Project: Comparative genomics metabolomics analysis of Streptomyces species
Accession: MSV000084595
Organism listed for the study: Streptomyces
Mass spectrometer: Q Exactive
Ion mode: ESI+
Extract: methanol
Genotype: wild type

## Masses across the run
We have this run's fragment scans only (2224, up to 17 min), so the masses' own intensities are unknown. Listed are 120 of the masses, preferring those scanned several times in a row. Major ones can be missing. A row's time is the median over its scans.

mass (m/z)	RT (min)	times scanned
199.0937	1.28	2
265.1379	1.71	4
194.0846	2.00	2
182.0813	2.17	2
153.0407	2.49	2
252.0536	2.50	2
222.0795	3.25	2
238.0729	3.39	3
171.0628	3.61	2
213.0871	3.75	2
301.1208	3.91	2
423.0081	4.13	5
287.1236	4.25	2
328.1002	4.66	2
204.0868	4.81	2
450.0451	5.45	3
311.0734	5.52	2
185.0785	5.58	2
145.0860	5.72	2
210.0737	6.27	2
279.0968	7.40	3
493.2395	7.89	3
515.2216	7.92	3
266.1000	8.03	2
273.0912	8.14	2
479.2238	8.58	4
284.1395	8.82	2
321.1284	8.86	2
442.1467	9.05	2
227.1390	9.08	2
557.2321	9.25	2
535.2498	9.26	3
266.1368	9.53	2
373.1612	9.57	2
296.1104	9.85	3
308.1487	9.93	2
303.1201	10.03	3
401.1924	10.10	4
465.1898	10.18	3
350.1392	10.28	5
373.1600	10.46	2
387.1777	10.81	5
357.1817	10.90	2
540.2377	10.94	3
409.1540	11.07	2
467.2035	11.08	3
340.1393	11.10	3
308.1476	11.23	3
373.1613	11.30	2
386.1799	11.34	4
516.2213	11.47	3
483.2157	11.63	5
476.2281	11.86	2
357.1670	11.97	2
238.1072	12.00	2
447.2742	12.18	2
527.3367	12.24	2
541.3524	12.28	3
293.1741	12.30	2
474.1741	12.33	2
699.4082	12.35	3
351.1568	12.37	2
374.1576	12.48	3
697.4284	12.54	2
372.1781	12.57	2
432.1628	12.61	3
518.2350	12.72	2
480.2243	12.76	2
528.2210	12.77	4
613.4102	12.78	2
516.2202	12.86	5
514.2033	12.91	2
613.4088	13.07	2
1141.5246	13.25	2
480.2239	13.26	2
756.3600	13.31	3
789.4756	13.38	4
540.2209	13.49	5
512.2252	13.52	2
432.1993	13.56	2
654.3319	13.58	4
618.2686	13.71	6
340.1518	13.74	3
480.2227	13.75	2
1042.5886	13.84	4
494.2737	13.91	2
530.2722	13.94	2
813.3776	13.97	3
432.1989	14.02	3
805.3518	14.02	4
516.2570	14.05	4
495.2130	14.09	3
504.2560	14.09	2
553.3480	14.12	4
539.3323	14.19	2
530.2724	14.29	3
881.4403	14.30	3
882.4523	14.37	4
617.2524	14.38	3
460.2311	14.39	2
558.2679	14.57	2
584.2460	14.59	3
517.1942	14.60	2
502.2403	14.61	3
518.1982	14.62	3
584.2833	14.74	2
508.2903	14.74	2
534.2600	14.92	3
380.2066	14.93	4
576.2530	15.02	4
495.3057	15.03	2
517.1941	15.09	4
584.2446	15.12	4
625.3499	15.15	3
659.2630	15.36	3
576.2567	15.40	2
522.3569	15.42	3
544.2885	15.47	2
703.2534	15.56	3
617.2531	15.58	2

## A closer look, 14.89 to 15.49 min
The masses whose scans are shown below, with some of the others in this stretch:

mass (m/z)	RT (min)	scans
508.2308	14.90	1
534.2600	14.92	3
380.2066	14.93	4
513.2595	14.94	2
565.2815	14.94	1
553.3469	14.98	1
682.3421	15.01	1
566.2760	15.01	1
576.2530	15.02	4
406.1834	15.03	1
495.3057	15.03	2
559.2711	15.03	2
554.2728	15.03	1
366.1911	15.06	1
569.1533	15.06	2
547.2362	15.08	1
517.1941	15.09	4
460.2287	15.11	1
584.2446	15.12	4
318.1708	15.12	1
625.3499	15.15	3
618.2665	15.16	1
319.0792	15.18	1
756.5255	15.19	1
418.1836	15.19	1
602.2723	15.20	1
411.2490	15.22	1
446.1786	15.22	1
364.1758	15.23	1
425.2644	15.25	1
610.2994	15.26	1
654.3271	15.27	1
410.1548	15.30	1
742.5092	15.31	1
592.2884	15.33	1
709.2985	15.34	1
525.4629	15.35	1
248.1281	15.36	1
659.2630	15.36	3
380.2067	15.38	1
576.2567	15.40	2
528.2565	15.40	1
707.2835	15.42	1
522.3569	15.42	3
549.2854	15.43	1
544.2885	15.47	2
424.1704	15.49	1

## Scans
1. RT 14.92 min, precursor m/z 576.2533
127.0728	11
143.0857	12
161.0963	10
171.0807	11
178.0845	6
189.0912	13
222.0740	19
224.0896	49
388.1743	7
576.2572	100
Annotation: Fragments with one fitting formula: 143.0857 C11H11+. Formula: undetermined. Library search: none.

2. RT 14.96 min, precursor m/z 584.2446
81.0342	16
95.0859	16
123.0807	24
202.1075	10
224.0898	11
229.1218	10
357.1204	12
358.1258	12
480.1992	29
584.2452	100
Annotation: Fragments with one fitting formula: 123.0807 C8H11O+, 95.0859 C7H11+, 81.0342 C5H5O+. Formula: undetermined. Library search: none.

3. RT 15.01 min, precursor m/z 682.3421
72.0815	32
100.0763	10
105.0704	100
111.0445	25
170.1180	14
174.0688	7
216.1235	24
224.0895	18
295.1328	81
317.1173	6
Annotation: Fragments with one fitting formula: 170.1180 C9H16NO2+, 111.0445 C6H7O2+, 105.0704 C8H9+, 100.0763 C5H10NO+. Formula: undetermined. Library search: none.

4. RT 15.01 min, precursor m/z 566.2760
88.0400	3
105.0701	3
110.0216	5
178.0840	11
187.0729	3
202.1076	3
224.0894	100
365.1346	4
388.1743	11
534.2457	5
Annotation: Candidate ion formulas, none certain: C27H45NNaO8S+ 0.11. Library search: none.

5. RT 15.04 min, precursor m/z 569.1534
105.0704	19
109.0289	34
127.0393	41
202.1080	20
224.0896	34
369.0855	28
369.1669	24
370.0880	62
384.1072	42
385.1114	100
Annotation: Fragments with one fitting formula: 127.0393 C6H7O3+, 109.0289 C6H5O2+, 105.0704 C8H9+. Candidate ion formulas, none certain: C29H26N2NaO9+ 0.11. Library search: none.

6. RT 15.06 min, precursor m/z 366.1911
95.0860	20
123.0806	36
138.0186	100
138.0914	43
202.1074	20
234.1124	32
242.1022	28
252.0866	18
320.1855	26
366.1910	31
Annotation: Likely formula C19H27NO6 ([M+H]+, ion C19H28NO6+). Estimated probability 0.98.
Chance of each structure for C19H27NO6 [M+H]+: Harzianic acid, CCCC=CC=CC(O)=C1C(=O)C(CC(O)(C(=O)O)C(C)C)N(C)C1=O, p=0.45; none of these, p=0.55
Peak formulas, by exact mass: m/z 366.1910 C19H28NO6+ (precursor); m/z 320.1855 C18H26NO4+; m/z 252.0866 C12H14NO5+; m/z 242.1022 C11H16NO5+; m/z 234.1124 C13H16NO3+; m/z 202.1074 C9H16NO4+; m/z 138.0914 C8H12NO+; m/z 138.0186 C6H4NO3+; m/z 123.0806 C8H11O+; m/z 95.0860 C7H11+

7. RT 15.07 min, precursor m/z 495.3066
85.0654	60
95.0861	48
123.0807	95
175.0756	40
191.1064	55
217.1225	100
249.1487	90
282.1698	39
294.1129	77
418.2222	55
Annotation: Fragments with one fitting formula: 123.0807 C8H11O+, 95.0861 C7H11+, 85.0654 C5H9O+. Candidate ion formulas, none certain: C26H43N2O7+ 0.45. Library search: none.

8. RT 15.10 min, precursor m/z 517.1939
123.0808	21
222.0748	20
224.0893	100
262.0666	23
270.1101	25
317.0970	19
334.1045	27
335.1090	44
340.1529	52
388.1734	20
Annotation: Fragments with one fitting formula: 123.0808 C8H11O+. Formula: undetermined. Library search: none.

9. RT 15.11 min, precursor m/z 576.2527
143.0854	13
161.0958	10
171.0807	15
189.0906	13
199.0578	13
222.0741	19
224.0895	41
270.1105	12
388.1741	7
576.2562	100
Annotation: Fragments with one fitting formula: 143.0854 C11H11+. Formula: undetermined. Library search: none.

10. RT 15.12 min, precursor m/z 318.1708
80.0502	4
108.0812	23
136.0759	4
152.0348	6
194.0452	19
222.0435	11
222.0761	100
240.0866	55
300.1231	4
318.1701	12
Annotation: Composition C18H24NO4+; not identified further. Estimated probability 0.99.
Peak formulas, by exact mass: m/z 318.1701 C18H24NO4+ (precursor); m/z 222.0761 C11H12NO4+; m/z 194.0452 C9H8NO4+; m/z 152.0348 C7H6NO3+; m/z 108.0812 C7H10N+

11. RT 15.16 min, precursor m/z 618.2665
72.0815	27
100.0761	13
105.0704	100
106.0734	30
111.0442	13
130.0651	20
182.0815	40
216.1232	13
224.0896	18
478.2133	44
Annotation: Fragments with one fitting formula: 130.0651 C9H8N+, 111.0442 C6H7O2+, 105.0704 C8H9+, 100.0761 C5H10NO+, 72.0815 C4H10N+. Often a marker: 130.0651 (indole methylene); isomers are possible. Formula: undetermined. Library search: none.

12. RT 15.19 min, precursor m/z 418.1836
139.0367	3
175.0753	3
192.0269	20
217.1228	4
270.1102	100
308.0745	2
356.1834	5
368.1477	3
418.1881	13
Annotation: Likely formula C20H29NO7 ([M+Na]+, ion C20H29NNaO7+). Estimated probability 0.89.
Peak formulas, by exact mass: m/z 418.1881 C20H29NNaO7+ (precursor); m/z 356.1834 C19H27NNaO4+; m/z 270.1102 C14H17NNaO3+; m/z 192.0269 C7H7NNaO4+

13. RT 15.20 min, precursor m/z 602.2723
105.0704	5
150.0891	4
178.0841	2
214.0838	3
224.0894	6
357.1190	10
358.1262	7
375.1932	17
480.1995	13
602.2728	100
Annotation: Fragments with one fitting formula: 105.0704 C8H9+. Candidate ion formulas, none certain: C33H41NNaO8+ 0.14. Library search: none.

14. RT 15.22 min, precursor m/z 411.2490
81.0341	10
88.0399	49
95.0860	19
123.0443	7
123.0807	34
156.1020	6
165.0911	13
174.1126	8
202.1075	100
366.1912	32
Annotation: Neutral losses: C2H7N to 366.1912. Candidate ion formulas, none certain: C21H35N2O6+ 0.73. If C21H35N2O6+: assigned product ions: 366.1912 C19H28NO6+, 202.1075 C9H16NO4+, 174.1126 C8H16NO3+, 165.0911 C10H13O2+, 156.1020 C8H14NO2+, 123.0807 C8H11O+, 123.0443 C7H7O2+, 95.0860 C7H11+, 88.0399 C3H6NO2+, 81.0341 C5H5O+. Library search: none.

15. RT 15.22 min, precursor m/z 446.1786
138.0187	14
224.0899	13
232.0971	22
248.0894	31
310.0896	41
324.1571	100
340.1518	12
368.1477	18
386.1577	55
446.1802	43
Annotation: Tentative composition C21H29NNaO8+. Estimated probability 0.58.
Peak formulas, by exact mass: m/z 446.1802 C21H29NNaO8+ (precursor); m/z 386.1577 C19H25NNaO6+; m/z 368.1477 C19H23NNaO5+; m/z 340.1518 C18H23NNaO4+; m/z 324.1571 C18H23NNaO3+; m/z 310.0896 C12H17NNaO7+; m/z 248.0894 C11H15NNaO4+; m/z 232.0971 C13H14NO3+; m/z 224.0899 C9H15NNaO4+; m/z 138.0187 C6H4NO3+

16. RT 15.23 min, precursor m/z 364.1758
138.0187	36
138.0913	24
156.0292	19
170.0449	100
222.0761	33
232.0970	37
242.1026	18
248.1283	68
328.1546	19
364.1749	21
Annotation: Likely formula C19H25NO6 ([M+H]+, ion C19H26NO6+). Estimated probability 0.81. Class: Fatty Acyls.
Chance of each structure for C19H25NO6 [M+H]+: CC=CC=CC=CC(O)=C1C(=O)C(CC(O)(C(=O)O)C(C)C)N(C)C1=O (in silico), p=0.21; none of these, p=0.79
Peak formulas, by exact mass: m/z 364.1749 C19H26NO6+ (precursor); m/z 328.1546 C19H22NO4+; m/z 248.1283 C14H18NO3+; m/z 242.1026 C11H16NO5+; m/z 232.0970 C13H14NO3+; m/z 222.0761 C11H12NO4+; m/z 170.0449 C7H8NO4+; m/z 156.0292 C6H6NO4+; m/z 138.0913 C8H12NO+; m/z 138.0187 C6H4NO3+

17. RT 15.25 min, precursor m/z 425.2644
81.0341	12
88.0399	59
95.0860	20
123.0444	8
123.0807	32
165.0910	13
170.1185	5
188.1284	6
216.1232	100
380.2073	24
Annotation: Neutral losses: C2H7N to 380.2073. Candidate ion formulas, none certain: C22H37N2O6+ 0.65. If C22H37N2O6+: fragment formulas: 380.2073 C20H30NO6+, 216.1232 C10H18NO4+, 188.1284 C9H18NO3+, 170.1185 C9H16NO2+, 165.0910 C10H13O2+, 123.0807 C8H11O+, 123.0444 C7H7O2+, 95.0860 C7H11+, 88.0399 C3H6NO2+, 81.0341 C5H5O+. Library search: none.

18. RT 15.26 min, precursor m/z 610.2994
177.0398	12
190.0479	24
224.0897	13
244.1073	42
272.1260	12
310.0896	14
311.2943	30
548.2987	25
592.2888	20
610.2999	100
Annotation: Neutral losses: H2O to 592.2888. Formula: undetermined. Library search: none.

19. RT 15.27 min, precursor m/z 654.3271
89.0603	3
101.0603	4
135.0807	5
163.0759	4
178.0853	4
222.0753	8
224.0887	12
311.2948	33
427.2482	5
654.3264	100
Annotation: Fragments with one fitting formula: 135.0807 C9H11O+, 101.0603 C5H9O2+, 89.0603 C4H9O2+. Formula: undetermined. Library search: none.

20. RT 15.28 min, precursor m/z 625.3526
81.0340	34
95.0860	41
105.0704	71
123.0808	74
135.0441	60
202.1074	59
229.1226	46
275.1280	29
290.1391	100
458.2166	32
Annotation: Fragments with one fitting formula: 123.0808 C8H11O+, 105.0704 C8H9+, 95.0860 C7H11+, 81.0340 C5H5O+. Formula: undetermined. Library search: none.

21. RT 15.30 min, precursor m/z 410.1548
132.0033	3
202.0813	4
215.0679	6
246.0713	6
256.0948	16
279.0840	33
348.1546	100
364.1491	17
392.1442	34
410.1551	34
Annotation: Neutral losses: H2O to 392.1442, CH2O2 to 364.1491. Formula: undetermined. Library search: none.

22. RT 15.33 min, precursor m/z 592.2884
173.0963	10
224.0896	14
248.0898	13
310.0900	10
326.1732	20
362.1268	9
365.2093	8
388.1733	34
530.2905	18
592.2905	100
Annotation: Candidate ion formulas, none certain: C27H47NO11P+ 0.61; C32H43NNaO8+ 0.34. If right, neutral C27H46NO11P, [M+H]+. If C27H47NO11P+: assigned ions: 530.2905 C26H45NO8P+, 388.1733 C14H31NO9P+, 365.2093 C17H34O6P+, 326.1732 C13H29NO6P+, 310.0900 C7H21NO10P+, 248.0898 C6H19NO7P+, 173.0963 C12H13O+. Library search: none.

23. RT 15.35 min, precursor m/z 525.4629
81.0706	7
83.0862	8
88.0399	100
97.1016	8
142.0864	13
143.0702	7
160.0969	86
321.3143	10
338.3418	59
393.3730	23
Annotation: Tentative composition C31H61N2O4+. Estimated probability 0.88.
Peak formulas, by exact mass: m/z 393.3730 C26H49O2+; m/z 338.3418 C22H44NO+; m/z 160.0969 C7H14NO3+; m/z 143.0702 C7H11O3+; m/z 142.0864 C7H12NO2+; m/z 97.1016 C7H13+; m/z 88.0399 C3H6NO2+; m/z 83.0862 C6H11+; m/z 81.0706 C6H9+

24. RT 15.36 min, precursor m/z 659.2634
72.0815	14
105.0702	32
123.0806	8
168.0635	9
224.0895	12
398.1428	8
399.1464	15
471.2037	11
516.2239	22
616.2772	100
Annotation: Fragments with one fitting formula: 123.0806 C8H11O+, 105.0702 C8H9+, 72.0815 C4H10N+. Formula: undetermined. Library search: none.

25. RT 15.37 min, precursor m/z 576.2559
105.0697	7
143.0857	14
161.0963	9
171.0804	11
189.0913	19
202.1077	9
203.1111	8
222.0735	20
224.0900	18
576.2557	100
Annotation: Fragments with one fitting formula: 143.0857 C11H11+, 105.0697 C8H9+. Candidate ion formulas, none certain: C28H38N3O10+ 0.16. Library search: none.

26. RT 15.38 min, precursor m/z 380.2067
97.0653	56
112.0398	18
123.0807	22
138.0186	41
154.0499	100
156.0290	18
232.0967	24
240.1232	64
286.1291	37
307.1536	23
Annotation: Likely formula C20H29NO6 ([M+H]+, ion C20H30NO6+). Estimated probability 0.89.
Peak formulas, by exact mass: m/z 286.1291 C13H20NO6+; m/z 240.1232 C12H18NO4+; m/z 232.0967 C13H14NO3+; m/z 156.0290 C6H6NO4+; m/z 154.0499 C7H8NO3+; m/z 138.0186 C6H4NO3+; m/z 123.0807 C8H11O+; m/z 112.0398 C5H6NO2+; m/z 97.0653 C6H9O+

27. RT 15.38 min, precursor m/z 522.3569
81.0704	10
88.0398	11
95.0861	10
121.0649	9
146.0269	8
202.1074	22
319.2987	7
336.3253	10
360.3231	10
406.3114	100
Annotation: Fragments with one fitting formula: 121.0649 C8H9O+, 95.0861 C7H11+, 88.0398 C3H6NO2+, 81.0704 C6H9+. Formula: undetermined. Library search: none.

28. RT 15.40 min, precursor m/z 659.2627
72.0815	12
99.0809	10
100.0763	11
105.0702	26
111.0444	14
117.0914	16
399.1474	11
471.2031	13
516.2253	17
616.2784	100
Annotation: Fragments with one fitting formula: 117.0914 C6H13O2+, 111.0444 C6H7O2+, 105.0702 C8H9+, 100.0763 C5H10NO+, 99.0809 C6H11O+, 72.0815 C4H10N+. Formula: undetermined. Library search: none.

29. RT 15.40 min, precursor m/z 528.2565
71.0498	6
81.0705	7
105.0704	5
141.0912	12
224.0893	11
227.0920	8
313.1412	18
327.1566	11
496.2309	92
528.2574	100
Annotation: Tentative composition C27H39NNaO8+. Estimated probability 0.58.
Peak formulas, by exact mass: m/z 528.2574 C27H39NNaO8+ (precursor); m/z 496.2309 C26H35NNaO7+; m/z 327.1566 C18H24NaO4+; m/z 313.1412 C17H22NaO4+; m/z 227.0920 C11H15O5+; m/z 224.0893 C9H15NNaO4+; m/z 141.0912 C8H13O2+; m/z 105.0704 C8H9+; m/z 81.0705 C6H9+; m/z 71.0498 C4H7O+

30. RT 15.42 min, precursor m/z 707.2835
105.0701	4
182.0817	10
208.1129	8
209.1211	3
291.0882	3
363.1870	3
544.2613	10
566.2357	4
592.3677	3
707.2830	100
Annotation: Fragments with one fitting formula: 105.0701 C8H9+. Formula: undetermined. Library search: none.

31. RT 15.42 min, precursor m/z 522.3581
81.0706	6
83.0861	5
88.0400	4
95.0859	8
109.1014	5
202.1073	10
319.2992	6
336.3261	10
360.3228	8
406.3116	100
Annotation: Candidate ion formulas, none certain: C33H48NO4+ 0.87. If C33H48NO4+: peaks explained: 406.3116 C28H40NO+, 336.3261 C22H42NO+, 319.2992 C22H39O+, 202.1073 C9H16NO4+, 109.1014 C8H13+, 95.0859 C7H11+, 88.0400 C3H6NO2+, 83.0861 C6H11+, 81.0706 C6H9+. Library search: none.

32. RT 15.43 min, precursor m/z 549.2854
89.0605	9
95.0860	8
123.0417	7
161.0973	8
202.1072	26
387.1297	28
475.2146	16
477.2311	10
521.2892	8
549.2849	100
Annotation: Fragments with one fitting formula: 95.0860 C7H11+. Formula: undetermined. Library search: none.

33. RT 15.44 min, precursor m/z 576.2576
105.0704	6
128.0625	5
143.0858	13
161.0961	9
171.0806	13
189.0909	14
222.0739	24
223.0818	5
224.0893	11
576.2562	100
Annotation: Fragments with one fitting formula: 143.0858 C11H11+, 105.0704 C8H9+. Candidate ion formulas, none certain: C31H39NNaO8+ 0.21. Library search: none.

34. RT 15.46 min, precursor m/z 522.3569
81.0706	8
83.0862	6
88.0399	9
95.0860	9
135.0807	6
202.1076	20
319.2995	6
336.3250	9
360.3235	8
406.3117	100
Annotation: Fragments with one fitting formula: 135.0807 C9H11O+, 95.0860 C7H11+, 88.0399 C3H6NO2+, 83.0862 C6H11+, 81.0706 C6H9+. Candidate ion formulas, none certain: C33H48NO4+ 0.28. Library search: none.

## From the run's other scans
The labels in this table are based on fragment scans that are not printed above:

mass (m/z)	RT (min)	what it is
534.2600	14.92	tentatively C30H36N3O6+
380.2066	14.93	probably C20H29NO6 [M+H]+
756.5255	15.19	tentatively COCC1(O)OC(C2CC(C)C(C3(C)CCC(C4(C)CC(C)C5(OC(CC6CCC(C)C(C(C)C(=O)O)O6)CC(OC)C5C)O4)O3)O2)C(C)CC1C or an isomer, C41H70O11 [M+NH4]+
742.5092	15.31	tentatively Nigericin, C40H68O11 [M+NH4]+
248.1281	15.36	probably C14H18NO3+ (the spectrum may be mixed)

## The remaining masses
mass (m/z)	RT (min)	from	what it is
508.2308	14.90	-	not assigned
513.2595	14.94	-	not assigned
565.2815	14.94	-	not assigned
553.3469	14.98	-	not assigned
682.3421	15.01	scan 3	not assigned
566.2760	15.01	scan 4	not assigned
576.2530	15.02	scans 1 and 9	not assigned
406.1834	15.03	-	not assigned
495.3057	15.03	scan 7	not assigned
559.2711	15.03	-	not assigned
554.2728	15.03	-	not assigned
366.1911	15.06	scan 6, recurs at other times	probably C19H27NO6 [M+H]+ (perhaps background, or a peak's tail)
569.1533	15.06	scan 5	not assigned
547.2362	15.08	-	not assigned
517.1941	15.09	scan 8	not assigned
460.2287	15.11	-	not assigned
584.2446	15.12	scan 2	not assigned
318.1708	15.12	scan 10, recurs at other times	C18H24NO4+ (perhaps background, or a peak's tail)
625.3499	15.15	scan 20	not assigned
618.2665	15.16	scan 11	not assigned
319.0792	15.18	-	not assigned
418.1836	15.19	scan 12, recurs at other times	probably C20H29NO7 [M+Na]+ (perhaps background, or a peak's tail)
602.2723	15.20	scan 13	not assigned
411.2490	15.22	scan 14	not assigned
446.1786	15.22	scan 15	tentatively C21H29NNaO8+
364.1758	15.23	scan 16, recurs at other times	probably C19H25NO6 [M+H]+ (perhaps background, or a peak's tail)
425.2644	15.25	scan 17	not assigned
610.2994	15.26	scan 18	not assigned
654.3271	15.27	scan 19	not assigned
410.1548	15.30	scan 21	not assigned
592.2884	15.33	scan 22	not assigned
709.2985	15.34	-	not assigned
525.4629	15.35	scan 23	tentatively C31H61N2O4+
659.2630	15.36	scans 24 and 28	not assigned
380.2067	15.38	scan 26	probably C20H29NO6 [M+H]+
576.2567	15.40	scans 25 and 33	not assigned
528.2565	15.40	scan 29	tentatively C27H39NNaO8+
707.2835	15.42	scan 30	not assigned
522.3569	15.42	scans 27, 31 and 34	not assigned
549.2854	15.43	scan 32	not assigned
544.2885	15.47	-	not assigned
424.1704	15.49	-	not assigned